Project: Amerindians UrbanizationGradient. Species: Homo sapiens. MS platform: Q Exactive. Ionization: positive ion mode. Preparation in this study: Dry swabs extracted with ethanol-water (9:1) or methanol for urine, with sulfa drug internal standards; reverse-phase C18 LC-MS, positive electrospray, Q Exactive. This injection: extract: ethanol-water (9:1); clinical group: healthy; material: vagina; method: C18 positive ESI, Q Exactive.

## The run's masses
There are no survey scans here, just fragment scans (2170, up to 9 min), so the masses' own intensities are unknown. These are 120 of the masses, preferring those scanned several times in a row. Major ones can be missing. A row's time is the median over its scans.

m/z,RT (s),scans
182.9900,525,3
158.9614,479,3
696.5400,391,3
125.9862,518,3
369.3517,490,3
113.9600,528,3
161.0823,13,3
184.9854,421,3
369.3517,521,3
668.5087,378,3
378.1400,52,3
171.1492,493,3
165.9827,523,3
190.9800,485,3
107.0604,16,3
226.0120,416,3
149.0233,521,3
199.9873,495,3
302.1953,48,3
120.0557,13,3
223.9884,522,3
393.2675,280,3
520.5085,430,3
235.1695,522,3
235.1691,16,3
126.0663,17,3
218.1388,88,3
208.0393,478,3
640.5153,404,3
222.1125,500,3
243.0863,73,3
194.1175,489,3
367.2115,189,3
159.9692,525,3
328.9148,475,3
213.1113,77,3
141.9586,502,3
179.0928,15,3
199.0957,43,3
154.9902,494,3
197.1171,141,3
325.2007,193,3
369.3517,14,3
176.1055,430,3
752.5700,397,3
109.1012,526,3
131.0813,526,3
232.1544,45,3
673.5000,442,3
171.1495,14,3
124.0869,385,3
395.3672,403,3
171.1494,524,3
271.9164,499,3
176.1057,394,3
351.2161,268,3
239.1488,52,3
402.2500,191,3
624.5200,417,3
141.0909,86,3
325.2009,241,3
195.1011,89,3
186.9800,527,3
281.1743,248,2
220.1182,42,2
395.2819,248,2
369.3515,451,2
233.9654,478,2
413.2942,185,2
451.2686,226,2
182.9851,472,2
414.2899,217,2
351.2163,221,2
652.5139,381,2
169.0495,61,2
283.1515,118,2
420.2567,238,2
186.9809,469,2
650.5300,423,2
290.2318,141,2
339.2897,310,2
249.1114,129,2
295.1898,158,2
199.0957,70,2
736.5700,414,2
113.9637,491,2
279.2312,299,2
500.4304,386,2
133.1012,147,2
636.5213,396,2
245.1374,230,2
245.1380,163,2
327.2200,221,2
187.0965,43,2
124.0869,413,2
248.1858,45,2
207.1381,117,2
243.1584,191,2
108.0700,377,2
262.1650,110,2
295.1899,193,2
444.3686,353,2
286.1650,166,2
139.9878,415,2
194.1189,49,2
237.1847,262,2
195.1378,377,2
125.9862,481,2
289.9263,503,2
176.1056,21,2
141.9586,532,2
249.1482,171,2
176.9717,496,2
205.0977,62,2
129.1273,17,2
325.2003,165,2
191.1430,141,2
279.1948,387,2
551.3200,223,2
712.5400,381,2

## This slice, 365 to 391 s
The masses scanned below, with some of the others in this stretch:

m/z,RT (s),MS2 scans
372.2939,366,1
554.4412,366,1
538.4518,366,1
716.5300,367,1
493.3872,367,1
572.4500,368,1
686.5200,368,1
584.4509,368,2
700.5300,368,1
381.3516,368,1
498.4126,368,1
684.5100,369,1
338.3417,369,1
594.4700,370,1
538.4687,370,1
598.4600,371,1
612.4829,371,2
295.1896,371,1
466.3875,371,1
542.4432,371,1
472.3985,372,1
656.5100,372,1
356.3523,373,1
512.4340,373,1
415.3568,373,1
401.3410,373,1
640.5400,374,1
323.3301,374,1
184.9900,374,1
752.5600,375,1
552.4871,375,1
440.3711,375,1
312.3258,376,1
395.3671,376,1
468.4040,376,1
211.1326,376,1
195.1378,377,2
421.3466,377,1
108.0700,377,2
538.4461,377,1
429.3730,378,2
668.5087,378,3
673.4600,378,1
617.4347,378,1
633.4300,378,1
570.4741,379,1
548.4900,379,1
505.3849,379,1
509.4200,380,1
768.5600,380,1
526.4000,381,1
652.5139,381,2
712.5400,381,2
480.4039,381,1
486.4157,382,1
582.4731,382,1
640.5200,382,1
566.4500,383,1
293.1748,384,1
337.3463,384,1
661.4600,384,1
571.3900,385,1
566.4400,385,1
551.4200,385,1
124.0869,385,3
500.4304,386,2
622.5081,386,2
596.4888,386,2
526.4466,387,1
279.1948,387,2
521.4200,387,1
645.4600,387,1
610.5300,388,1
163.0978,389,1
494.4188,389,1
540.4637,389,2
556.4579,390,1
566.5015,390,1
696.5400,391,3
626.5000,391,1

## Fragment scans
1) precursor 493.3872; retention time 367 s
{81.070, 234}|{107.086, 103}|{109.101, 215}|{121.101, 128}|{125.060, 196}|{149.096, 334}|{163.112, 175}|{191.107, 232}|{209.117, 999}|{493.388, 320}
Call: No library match. Ranked ion formulas (unconfirmed): C30H53O5+ 0.77. Assuming C30H53O5+: fragments: 209.117 C12H17O3+, 191.107 C12H15O2+, 163.112 C11H15O+, 125.060 C7H9O2+, 109.101 C8H13+, 107.086 C8H11+, 81.070 C6H9+.

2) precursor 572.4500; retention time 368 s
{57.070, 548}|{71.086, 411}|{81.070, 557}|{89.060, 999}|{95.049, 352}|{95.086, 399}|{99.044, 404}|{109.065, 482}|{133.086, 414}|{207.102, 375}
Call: Ion C32H62NO7+, likely [M+NH4]+ of C32H58O7; structure open. (p = 0.77).
Assigned peaks:
  m/z 57.070 C4H9+
  m/z 71.086 C5H11+
  m/z 81.070 C6H9+
  m/z 95.049 C6H7O+
  m/z 95.086 C7H11+
  m/z 99.044 C5H7O2+
  m/z 109.065 C7H9O+
  m/z 207.102 C12H15O3+

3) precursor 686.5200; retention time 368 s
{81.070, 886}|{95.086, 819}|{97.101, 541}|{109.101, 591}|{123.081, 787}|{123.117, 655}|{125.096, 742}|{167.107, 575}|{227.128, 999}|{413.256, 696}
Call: Ion formula probably C38H72NO9+.
Assigned peaks:
  m/z 81.070 C6H9+
  m/z 95.086 C7H11+
  m/z 97.101 C7H13+
  m/z 109.101 C8H13+
  m/z 123.117 C9H15+
  m/z 167.107 C10H15O2+
  m/z 227.128 C12H19O4+
  m/z 413.256 C22H37O7+

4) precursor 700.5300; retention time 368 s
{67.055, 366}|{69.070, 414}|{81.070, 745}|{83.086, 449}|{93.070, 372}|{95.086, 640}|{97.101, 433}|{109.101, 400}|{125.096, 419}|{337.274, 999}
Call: Composition C39H75NO7P+; not identified further. (p = 1.00). Class: Glycerophospholipids.
Assigned peaks:
  m/z 67.055 C5H7+
  m/z 69.070 C5H9+
  m/z 81.070 C6H9+
  m/z 83.086 C6H11+
  m/z 93.070 C7H9+
  m/z 95.086 C7H11+
  m/z 97.101 C7H13+
  m/z 109.101 C8H13+
  m/z 337.274 C21H37O3+

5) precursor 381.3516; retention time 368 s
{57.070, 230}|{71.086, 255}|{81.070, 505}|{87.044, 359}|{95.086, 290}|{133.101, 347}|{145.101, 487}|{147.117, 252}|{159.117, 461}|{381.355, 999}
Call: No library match. Ranked ion formulas (unconfirmed): C28H45+ 0.75. Assuming C28H45+: peaks explained: 159.117 C12H15+, 147.117 C11H15+, 145.101 C11H13+, 95.086 C7H11+, 81.070 C6H9+, 71.086 C5H11+, 57.070 C4H9+.

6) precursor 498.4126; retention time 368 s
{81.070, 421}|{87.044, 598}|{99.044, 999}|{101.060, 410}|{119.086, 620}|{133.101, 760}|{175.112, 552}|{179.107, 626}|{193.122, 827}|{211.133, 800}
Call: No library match. Ranked ion formulas (unconfirmed): C29H56NO5+ 0.45. Low-mass fragments fit 119.086 C9H11+, 87.044 C4H7O2+, 81.070 C6H9+.

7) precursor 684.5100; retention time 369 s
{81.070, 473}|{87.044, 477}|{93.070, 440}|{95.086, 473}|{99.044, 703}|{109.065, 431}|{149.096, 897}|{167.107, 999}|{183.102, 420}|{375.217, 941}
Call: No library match. Ranked ion formulas (unconfirmed): C35H76NO7P2+ 0.13. Low-mass fragments fit 95.086 C7H11+, 93.070 C7H9+, 87.044 C4H7O2+, 81.070 C6H9+.

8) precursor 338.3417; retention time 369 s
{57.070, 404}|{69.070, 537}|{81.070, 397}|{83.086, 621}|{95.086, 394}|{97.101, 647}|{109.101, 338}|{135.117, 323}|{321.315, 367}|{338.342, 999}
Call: Composition C22H44NO+; not identified further. (p = 1.00).
Assigned peaks:
  m/z 57.070 C4H9+
  m/z 69.070 C5H9+
  m/z 81.070 C6H9+
  m/z 83.086 C6H11+
  m/z 95.086 C7H11+
  m/z 97.101 C7H13+
  m/z 109.101 C8H13+
  m/z 135.117 C10H15+
  m/z 321.315 C22H41O+
  m/z 338.342 C22H44NO+ (precursor)

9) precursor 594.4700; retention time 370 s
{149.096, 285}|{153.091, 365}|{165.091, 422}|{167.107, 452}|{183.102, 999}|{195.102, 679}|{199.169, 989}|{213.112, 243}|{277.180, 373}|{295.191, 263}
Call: Ion C35H64NO6+, likely [M+NH4]+ of C35H60O6; structure open. (p = 0.93).
Assigned peaks:
  m/z 153.091 C9H13O2+
  m/z 165.091 C10H13O2+
  m/z 167.107 C10H15O2+
  m/z 183.102 C10H15O3+
  m/z 195.102 C11H15O3+
  m/z 199.169 C12H23O2+
  m/z 213.112 C11H17O4+
  m/z 277.180 C17H25O3+
  m/z 295.191 C17H27O4+

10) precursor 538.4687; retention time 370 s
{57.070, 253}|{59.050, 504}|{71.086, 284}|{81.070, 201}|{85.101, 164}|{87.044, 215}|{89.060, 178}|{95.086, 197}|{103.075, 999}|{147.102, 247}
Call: Ion C29H64NO7+, likely [M+NH4]+ of C29H60O7; structure open. This scan alone may not settle the call. (p = 0.79).
Structure candidates for C29H60O7 [M+NH4]+, most likely first:
  CCCCCCCCCCCCCCCOCC(C)OCC(C)OCCOCCOCCOCCO: 0.23
  CCCCCCCCCCCCCCOCC(C)OCC(C)OCC(C)OCCOCCOCCO: 0.05
  CCCCCCCCCCCCCOCC(C)OCC(C)OCC(C)OCC(C)OCCOCCO: 0.03
  not listed: 0.69
Assigned peaks:
  m/z 57.070 C4H9+
  m/z 59.050 C3H7O+
  m/z 71.086 C5H11+
  m/z 81.070 C6H9+
  m/z 85.101 C6H13+
  m/z 87.044 C4H7O2+
  m/z 95.086 C7H11+
  m/z 103.075 C5H11O2+
  m/z 147.102 C7H15O3+

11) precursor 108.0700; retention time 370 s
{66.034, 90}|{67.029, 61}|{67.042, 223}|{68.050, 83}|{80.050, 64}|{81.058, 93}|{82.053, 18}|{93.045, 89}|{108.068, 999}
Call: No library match. No confident formula. Low-mass fragments fit 93.045 C5H5N2+, 80.050 C5H6N+, 68.050 C4H6N+, 67.029 C3H3N2+, 66.034 C4H4N+.

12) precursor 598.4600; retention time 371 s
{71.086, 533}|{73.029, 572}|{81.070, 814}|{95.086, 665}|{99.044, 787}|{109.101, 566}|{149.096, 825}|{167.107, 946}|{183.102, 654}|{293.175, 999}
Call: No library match. No confident formula. Low-mass fragments fit 109.101 C8H13+, 95.086 C7H11+, 81.070 C6H9+, 73.029 C3H5O2+, 71.086 C5H11+.

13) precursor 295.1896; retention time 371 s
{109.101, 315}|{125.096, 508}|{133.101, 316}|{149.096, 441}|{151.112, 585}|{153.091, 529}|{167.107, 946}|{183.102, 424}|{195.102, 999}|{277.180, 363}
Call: Composition C17H27O4+; not identified further. (p = 0.99).
Assigned peaks:
  m/z 109.101 C8H13+
  m/z 151.112 C10H15O+
  m/z 153.091 C9H13O2+
  m/z 167.107 C10H15O2+
  m/z 183.102 C10H15O3+
  m/z 195.102 C11H15O3+
  m/z 277.180 C17H25O3+

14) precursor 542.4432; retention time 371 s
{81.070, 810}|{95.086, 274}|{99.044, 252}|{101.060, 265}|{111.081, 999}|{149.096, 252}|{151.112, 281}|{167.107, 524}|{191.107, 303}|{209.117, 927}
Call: Ion C31H60NO6+, likely [M+NH4]+ of C31H56O6; structure open. This scan alone may not settle the call. (p = 0.73).
Assigned peaks:
  m/z 81.070 C6H9+
  m/z 95.086 C7H11+
  m/z 99.044 C5H7O2+
  m/z 101.060 C5H9O2+
  m/z 111.081 C7H11O+
  m/z 151.112 C10H15O+
  m/z 167.107 C10H15O2+
  m/z 191.107 C12H15O2+
  m/z 209.117 C12H17O3+

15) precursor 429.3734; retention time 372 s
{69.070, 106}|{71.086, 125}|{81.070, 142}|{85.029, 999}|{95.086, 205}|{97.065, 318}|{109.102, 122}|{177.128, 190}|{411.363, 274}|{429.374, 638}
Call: Composition C29H49O2+; not identified further. (p = 1.00).
Assigned peaks:
  m/z 69.070 C5H9+
  m/z 71.086 C5H11+
  m/z 81.070 C6H9+
  m/z 85.029 C4H5O2+
  m/z 95.086 C7H11+
  m/z 97.065 C6H9O+
  m/z 109.102 C8H13+
  m/z 177.128 C12H17O+
  m/z 411.363 C29H47O+
  m/z 429.374 C29H49O2+ (precursor)

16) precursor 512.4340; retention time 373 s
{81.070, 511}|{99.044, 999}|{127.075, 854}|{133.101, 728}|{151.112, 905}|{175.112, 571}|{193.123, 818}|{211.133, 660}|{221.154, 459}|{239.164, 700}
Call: Ion formula probably C30H58NO5+. This scan alone may not settle the call. (p = 0.65).
Assigned peaks:
  m/z 81.070 C6H9+
  m/z 99.044 C5H7O2+
  m/z 127.075 C7H11O2+
  m/z 151.112 C10H15O+
  m/z 175.112 C12H15O+
  m/z 193.123 C12H17O2+
  m/z 211.133 C12H19O3+
  m/z 221.154 C14H21O2+
  m/z 239.164 C14H23O3+

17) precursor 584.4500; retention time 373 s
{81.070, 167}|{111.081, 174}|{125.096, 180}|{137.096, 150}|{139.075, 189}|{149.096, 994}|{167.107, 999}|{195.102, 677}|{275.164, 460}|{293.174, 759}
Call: Ion formula probably C33H62NO7+. (p = 0.58).
Assigned peaks:
  m/z 81.070 C6H9+
  m/z 111.081 C7H11O+
  m/z 137.096 C9H13O+
  m/z 139.075 C8H11O2+
  m/z 167.107 C10H15O2+
  m/z 195.102 C11H15O3+
  m/z 275.164 C17H23O3+
  m/z 293.174 C17H25O4+

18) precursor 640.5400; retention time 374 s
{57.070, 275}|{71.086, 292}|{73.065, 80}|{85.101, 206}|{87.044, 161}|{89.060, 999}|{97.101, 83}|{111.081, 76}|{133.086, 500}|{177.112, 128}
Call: Tentatively CCCCCCCCCCCCCCCCCCOCCOCCOCCOCCOCCOCCOCCOCCO or a related isomer (C34H70O9, [M+NH4]+). (p = 0.58).
Assigned peaks:
  m/z 57.070 C4H9+
  m/z 71.086 C5H11+
  m/z 73.065 C4H9O+
  m/z 85.101 C6H13+
  m/z 87.044 C4H7O2+
  m/z 97.101 C7H13+
  m/z 111.081 C7H11O+

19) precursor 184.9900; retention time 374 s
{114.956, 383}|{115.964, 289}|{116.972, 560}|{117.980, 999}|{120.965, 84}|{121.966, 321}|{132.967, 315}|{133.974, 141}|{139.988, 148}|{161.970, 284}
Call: Reads as inorganic or metal-containing ion. (p = 0.80)

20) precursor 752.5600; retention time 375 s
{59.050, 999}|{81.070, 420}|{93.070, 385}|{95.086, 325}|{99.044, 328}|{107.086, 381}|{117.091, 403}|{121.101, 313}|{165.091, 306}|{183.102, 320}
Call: Ion formula probably C43H79NO7P+. This scan alone may not settle the call. (p = 0.68).
Assigned peaks:
  m/z 59.050 C3H7O+
  m/z 81.070 C6H9+
  m/z 93.070 C7H9+
  m/z 95.086 C7H11+
  m/z 99.044 C5H7O2+
  m/z 107.086 C8H11+
  m/z 117.091 C6H13O2+
  m/z 165.091 C10H13O2+
  m/z 183.102 C10H15O3+

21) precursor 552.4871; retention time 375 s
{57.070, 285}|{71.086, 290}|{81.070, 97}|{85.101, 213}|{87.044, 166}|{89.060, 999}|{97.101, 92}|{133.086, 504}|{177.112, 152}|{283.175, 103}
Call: Ion C30H66NO7+, likely [M+NH4]+ of C30H62O7; structure open. (p = 0.71).
Structure candidates for C30H62O7 [M+NH4]+, most likely first:
  CCCCCCCCCCCCCCCCCCOCCOCCOCCOCCOCCOCCO: 0.38
  not listed: 0.62
Assigned peaks:
  m/z 57.070 C4H9+
  m/z 71.086 C5H11+
  m/z 81.070 C6H9+
  m/z 85.101 C6H13+
  m/z 87.044 C4H7O2+
  m/z 97.101 C7H13+
  m/z 283.175 C12H27O7+

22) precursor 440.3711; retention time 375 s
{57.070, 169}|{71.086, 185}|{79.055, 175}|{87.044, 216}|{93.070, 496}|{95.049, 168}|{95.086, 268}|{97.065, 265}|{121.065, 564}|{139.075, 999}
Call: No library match. Ranked ion formulas (unconfirmed): C26H50NO4+ 0.51. Assuming C26H50NO4+: assigned ions: 139.075 C8H11O2+, 121.065 C8H9O+, 97.065 C6H9O+, 95.086 C7H11+, 95.049 C6H7O+, 93.070 C7H9+, 87.044 C4H7O2+, 79.055 C6H7+, 71.086 C5H11+, 57.070 C4H9+.

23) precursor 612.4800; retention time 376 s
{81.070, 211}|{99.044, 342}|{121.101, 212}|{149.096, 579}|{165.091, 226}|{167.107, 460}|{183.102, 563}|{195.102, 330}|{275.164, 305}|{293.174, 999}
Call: Ion formula probably C35H66NO7+. (p = 0.58).
Assigned peaks:
  m/z 81.070 C6H9+
  m/z 99.044 C5H7O2+
  m/z 165.091 C10H13O2+
  m/z 167.107 C10H15O2+
  m/z 183.102 C10H15O3+
  m/z 195.102 C11H15O3+
  m/z 275.164 C17H23O3+
  m/z 293.174 C17H25O4+

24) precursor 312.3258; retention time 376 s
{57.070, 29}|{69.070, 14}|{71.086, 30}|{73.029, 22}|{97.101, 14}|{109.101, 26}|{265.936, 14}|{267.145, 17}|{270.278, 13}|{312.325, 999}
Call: Ion C20H42NO+, likely [M+H]+ of C20H41NO; structure open. (p = 0.71).
Structure candidates for C20H41NO [M+H]+, most likely first:
  Icosanamide, CCCCCCCCCCCCCCCCCCCC(N)=O: 0.27
  1-aminoicosan-3-one, CCCCCCCCCCCCCCCCCC(=O)CCN: 0.04
  not listed: 0.69
Assigned peaks:
  m/z 57.070 C4H9+
  m/z 69.070 C5H9+
  m/z 71.086 C5H11+
  m/z 97.101 C7H13+
  m/z 109.101 C8H13+
  m/z 270.278 C17H36NO+
  m/z 312.325 C20H42NO+ (precursor)

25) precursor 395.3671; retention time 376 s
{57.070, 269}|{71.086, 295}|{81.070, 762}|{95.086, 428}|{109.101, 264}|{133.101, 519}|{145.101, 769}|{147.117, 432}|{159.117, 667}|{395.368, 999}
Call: Ion C29H47+, likely [M+H-2H2O]+ of C29H50O2; structure open. (p = 0.86).
Assigned peaks:
  m/z 57.070 C4H9+
  m/z 71.086 C5H11+
  m/z 81.070 C6H9+
  m/z 95.086 C7H11+
  m/z 109.101 C8H13+
  m/z 145.101 C11H13+
  m/z 147.117 C11H15+
  m/z 159.117 C12H15+
  m/z 395.368 C29H47+ (precursor)

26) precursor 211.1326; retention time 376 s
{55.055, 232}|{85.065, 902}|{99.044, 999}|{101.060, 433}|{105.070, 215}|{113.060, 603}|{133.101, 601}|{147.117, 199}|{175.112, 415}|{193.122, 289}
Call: Composition C12H19O3+; not identified further. (p = 1.00).
Assigned peaks:
  m/z 55.055 C4H7+
  m/z 85.065 C5H9O+
  m/z 99.044 C5H7O2+
  m/z 101.060 C5H9O2+
  m/z 105.070 C8H9+
  m/z 113.060 C6H9O2+
  m/z 147.117 C11H15+
  m/z 175.112 C12H15O+
  m/z 193.122 C12H17O2+

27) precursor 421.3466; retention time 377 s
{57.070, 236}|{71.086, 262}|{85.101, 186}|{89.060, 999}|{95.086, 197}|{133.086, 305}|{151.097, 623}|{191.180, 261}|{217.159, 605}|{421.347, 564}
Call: Composition C30H45O+; not identified further. This scan alone may not settle the call. (p = 0.95).
Assigned peaks:
  m/z 57.070 C4H9+
  m/z 71.086 C5H11+
  m/z 85.101 C6H13+
  m/z 95.086 C7H11+
  m/z 191.180 C14H23+
  m/z 217.159 C15H21O+
  m/z 421.347 C30H45O+ (precursor)

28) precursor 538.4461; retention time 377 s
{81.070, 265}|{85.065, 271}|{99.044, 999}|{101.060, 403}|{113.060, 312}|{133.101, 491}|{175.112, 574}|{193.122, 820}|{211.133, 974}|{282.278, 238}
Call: Ion formula probably C32H60NO5+. This scan alone may not settle the call. (p = 0.84).
Assigned peaks:
  m/z 81.070 C6H9+
  m/z 85.065 C5H9O+
  m/z 99.044 C5H7O2+
  m/z 101.060 C5H9O2+
  m/z 113.060 C6H9O2+
  m/z 175.112 C12H15O+
  m/z 193.122 C12H17O2+
  m/z 211.133 C12H19O3+
  m/z 282.278 C18H36NO+

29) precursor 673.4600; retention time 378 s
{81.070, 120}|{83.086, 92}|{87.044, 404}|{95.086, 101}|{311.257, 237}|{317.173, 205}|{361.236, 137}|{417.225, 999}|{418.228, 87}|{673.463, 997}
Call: Ion formula probably C38H66NaO8+. Another ion of the same compound would help confirm this. (p = 0.70).
Assigned peaks:
  m/z 81.070 C6H9+
  m/z 83.086 C6H11+
  m/z 87.044 C4H7O2+
  m/z 95.086 C7H11+
  m/z 317.173 C17H26NaO4+
  m/z 417.225 C22H34NaO6+
  m/z 673.463 C38H66NaO8+ (precursor)

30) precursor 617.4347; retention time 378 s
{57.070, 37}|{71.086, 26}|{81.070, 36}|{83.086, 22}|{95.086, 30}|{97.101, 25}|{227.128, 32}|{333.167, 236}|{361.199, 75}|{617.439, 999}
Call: Ion formula probably C35H62NaO7+. This scan alone may not settle the call. (p = 0.58).
Assigned peaks:
  m/z 57.070 C4H9+
  m/z 71.086 C5H11+
  m/z 81.070 C6H9+
  m/z 83.086 C6H11+
  m/z 95.086 C7H11+
  m/z 97.101 C7H13+
  m/z 227.128 C12H19O4+
  m/z 333.167 C17H26NaO5+
  m/z 361.199 C19H30NaO5+
  m/z 617.439 C35H62NaO7+ (precursor)

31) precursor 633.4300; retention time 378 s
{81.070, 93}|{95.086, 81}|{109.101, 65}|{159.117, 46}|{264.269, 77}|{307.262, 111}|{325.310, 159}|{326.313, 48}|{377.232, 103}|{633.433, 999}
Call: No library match. No confident formula. Low-mass fragments fit 159.117 C12H15+, 109.101 C8H13+, 95.086 C7H11+, 81.070 C6H9+.

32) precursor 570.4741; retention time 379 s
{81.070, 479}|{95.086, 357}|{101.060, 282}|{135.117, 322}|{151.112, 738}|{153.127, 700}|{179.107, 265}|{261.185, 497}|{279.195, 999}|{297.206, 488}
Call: Ion formula probably C33H64NO6+. (p = 0.69).
Assigned peaks:
  m/z 81.070 C6H9+
  m/z 95.086 C7H11+
  m/z 101.060 C5H9O2+
  m/z 135.117 C10H15+
  m/z 151.112 C10H15O+
  m/z 153.127 C10H17O+
  m/z 179.107 C11H15O2+
  m/z 261.185 C17H25O2+
  m/z 279.195 C17H27O3+
  m/z 297.206 C17H29O4+

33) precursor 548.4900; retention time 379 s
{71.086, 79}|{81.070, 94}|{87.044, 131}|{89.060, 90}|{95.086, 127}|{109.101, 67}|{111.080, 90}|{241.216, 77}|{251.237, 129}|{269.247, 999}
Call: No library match. Ranked ion formulas (unconfirmed): C31H66NO6+ 0.31. Low-mass fragments fit 109.101 C8H13+, 95.086 C7H11+, 89.060 C4H9O2+, 87.044 C4H7O2+, 81.070 C6H9+, 71.086 C5H11+.

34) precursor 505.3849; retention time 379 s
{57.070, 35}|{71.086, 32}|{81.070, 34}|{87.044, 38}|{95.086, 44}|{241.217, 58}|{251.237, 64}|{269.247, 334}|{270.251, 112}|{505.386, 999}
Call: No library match. No confident formula. Low-mass fragments fit 95.086 C7H11+, 87.044 C4H7O2+, 81.070 C6H9+, 71.086 C5H11+, 57.070 C4H9+.

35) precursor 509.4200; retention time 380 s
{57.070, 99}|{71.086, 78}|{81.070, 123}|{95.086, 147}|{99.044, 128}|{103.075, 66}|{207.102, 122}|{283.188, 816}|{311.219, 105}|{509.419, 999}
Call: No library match. No confident formula. Low-mass fragments fit 95.086 C7H11+, 81.070 C6H9+, 71.086 C5H11+, 57.070 C4H9+.

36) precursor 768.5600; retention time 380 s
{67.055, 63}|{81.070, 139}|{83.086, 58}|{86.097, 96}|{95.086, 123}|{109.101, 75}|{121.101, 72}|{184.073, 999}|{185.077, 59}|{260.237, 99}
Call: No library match. No confident formula. Low-mass fragments fit 109.101 C8H13+, 95.086 C7H11+, 86.097 C5H12N+, 83.086 C6H11+, 81.070 C6H9+, 67.055 C5H7+.

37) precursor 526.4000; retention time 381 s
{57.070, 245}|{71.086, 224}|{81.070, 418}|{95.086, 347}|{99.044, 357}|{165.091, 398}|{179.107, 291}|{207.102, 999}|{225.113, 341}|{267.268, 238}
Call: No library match. Ranked ion formulas (unconfirmed): C32H52N3O3+ 0.12. Low-mass fragments fit 95.086 C7H11+, 81.070 C6H9+, 71.086 C5H11+, 57.070 C4H9+.

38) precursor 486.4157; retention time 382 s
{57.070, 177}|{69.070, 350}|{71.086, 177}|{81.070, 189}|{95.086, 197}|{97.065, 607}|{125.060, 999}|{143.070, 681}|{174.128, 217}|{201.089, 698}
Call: Composition C28H56NO5+; not identified further. (p = 0.91).
Assigned peaks:
  m/z 57.070 C4H9+
  m/z 69.070 C5H9+
  m/z 71.086 C5H11+
  m/z 81.070 C6H9+
  m/z 95.086 C7H11+
  m/z 97.065 C6H9O+
  m/z 125.060 C7H9O2+
  m/z 143.070 C7H11O3+
  m/z 174.128 C12H16N+

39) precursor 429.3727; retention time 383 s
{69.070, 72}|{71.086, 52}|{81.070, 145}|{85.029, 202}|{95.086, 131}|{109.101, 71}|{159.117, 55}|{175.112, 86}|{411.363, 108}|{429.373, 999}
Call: Tentatively CCC(CCC(C)C1CCC2C3C(=O)C=C4CC(O)CCC4(C)C3CCC12C)C(C)C or a related isomer (C29H48O2, [M+H]+). (p = 0.51). Class: Steroids and steroid derivatives.
Structure candidates for C29H48O2 [M+H]+, most likely first:
  CCC(CCC(C)C1CCC2C3C(=O)C=C4CC(O)CCC4(C)C3CCC12C)C(C)C: 0.39
  Stigmastane-3,6-dione, CCC(CCC(C)C1CCC2C3CC(=O)C4CC(=O)CCC4(C)C3CCC12C)C(C)C: 0.08
  CCC(CCC(C)C1CCC2C3C(C=O)=C4CC(O)CCC4(C)C3CCC12C)C(C)C: 0.04
  CCC(CCC(C)C1CCC2C3C(=O)C(=O)C4CCCCC4(C)C3CCC12C)C(C)C: 0.03
  not listed: 0.46
Assigned peaks:
  m/z 69.070 C5H9+
  m/z 71.086 C5H11+
  m/z 81.070 C6H9+
  m/z 85.029 C4H5O2+
  m/z 95.086 C7H11+
  m/z 109.101 C8H13+
  m/z 159.117 C12H15+
  m/z 175.112 C12H15O+
  m/z 411.363 C29H47O+
  m/z 429.373 C29H49O2+ (precursor)

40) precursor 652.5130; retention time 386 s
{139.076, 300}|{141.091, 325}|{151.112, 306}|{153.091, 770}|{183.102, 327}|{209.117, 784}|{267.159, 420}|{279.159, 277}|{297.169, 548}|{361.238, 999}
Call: Ion C38H70NO7+, likely [M+NH4]+ of C38H66O7; structure open. (p = 0.72).
Assigned peaks:
  m/z 139.076 C8H11O2+
  m/z 141.091 C8H13O2+
  m/z 151.112 C10H15O+
  m/z 153.091 C9H13O2+
  m/z 183.102 C10H15O3+
  m/z 209.117 C12H17O3+
  m/z 267.159 C15H23O4+
  m/z 279.159 C16H23O4+
  m/z 297.169 C16H25O5+

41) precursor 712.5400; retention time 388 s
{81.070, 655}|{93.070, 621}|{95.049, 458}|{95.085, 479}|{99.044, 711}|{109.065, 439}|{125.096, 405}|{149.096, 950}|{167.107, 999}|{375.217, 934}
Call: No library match. Ranked ion formulas (unconfirmed): C40H74NO9+ 0.19. Low-mass fragments fit 95.085 C7H11+, 93.070 C7H9+, 81.070 C6H9+.

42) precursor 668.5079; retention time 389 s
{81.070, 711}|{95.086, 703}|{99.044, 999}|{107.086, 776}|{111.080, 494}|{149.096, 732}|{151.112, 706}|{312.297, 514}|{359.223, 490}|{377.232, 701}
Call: Ion formula probably C38H70NO8+. (p = 0.78).
Assigned peaks:
  m/z 81.070 C6H9+
  m/z 95.086 C7H11+
  m/z 99.044 C5H7O2+
  m/z 107.086 C8H11+
  m/z 111.080 C7H11O+
  m/z 151.112 C10H15O+
  m/z 359.223 C22H31O4+

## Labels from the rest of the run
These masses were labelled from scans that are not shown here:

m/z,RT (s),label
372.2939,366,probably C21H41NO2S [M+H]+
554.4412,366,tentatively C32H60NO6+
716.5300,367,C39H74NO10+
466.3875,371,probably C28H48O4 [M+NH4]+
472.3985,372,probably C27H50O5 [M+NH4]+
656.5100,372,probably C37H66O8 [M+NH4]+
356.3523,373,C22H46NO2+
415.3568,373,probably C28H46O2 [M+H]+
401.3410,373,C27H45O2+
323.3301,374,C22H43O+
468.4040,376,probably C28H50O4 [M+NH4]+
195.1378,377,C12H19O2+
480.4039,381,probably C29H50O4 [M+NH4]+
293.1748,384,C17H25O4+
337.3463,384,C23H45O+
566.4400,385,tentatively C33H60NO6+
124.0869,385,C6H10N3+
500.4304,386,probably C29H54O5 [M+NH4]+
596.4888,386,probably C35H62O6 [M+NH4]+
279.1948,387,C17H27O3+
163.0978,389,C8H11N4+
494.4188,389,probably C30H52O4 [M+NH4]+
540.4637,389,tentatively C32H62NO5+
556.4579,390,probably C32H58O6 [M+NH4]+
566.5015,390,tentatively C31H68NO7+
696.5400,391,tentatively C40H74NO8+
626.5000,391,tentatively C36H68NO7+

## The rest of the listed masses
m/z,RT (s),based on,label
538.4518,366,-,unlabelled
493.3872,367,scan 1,unlabelled
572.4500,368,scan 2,probably C32H58O7 [M+NH4]+
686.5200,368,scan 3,tentatively C38H72NO9+
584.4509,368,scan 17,tentatively C33H62NO7+
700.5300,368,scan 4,C39H75NO7P+
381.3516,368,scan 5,unlabelled
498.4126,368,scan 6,unlabelled
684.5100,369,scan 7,unlabelled
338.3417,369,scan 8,C22H44NO+
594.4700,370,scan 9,probably C35H60O6 [M+NH4]+
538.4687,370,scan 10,probably C29H60O7 [M+NH4]+
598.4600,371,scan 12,unlabelled
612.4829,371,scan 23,tentatively C35H66NO7+
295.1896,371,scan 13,C17H27O4+
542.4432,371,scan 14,probably C31H56O6 [M+NH4]+
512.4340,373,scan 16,tentatively C30H58NO5+
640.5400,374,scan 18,"tentatively CCCCCCCCCCCCCCCCCCOCCOCCOCCOCCOCCOCCOCCOCCO or an isomer, C34H70O9 [M+NH4]+, usually a lab contaminant"
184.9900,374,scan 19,probably an inorganic or metal-containing ion
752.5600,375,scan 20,tentatively C43H79NO7P+
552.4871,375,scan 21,probably C30H62O7 [M+NH4]+
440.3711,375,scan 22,unlabelled
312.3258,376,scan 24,probably C20H41NO [M+H]+
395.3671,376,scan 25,probably C29H50O2 [M+H-2H2O]+
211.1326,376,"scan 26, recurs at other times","C12H19O3+ (perhaps background, or a peak's tail)"
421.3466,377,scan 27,probably C30H45O+
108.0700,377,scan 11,unlabelled
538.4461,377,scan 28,tentatively C32H60NO5+
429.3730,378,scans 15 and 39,"tentatively CCC(CCC(C)C1CCC2C3C(=O)C=C4CC(O)CCC4(C)C3CCC12C)C(C)C or an isomer, C29H48O2 [M+H]+"
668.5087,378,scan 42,tentatively C38H70NO8+
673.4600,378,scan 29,tentatively C38H66NaO8+
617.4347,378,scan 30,tentatively C35H62NaO7+
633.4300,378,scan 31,unlabelled
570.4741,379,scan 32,tentatively C33H64NO6+
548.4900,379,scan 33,unlabelled
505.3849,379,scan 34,unlabelled
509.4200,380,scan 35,unlabelled
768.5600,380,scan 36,unlabelled
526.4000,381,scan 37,unlabelled
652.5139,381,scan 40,probably C38H66O7 [M+NH4]+
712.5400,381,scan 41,unlabelled
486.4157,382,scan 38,C28H56NO5+
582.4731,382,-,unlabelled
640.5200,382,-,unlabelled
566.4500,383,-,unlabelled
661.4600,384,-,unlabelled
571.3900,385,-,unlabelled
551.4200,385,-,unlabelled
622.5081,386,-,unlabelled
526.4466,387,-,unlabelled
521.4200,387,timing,probably [M+H-H2O]+ of the molecule that gives 556.4579 (C32H58O6)
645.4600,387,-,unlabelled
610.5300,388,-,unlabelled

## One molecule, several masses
- At 390 s, 2 masses probably come from one molecule, C32H58O6: 556.4579 [M+NH4]+ and 521.4200 [M+H-H2O]+.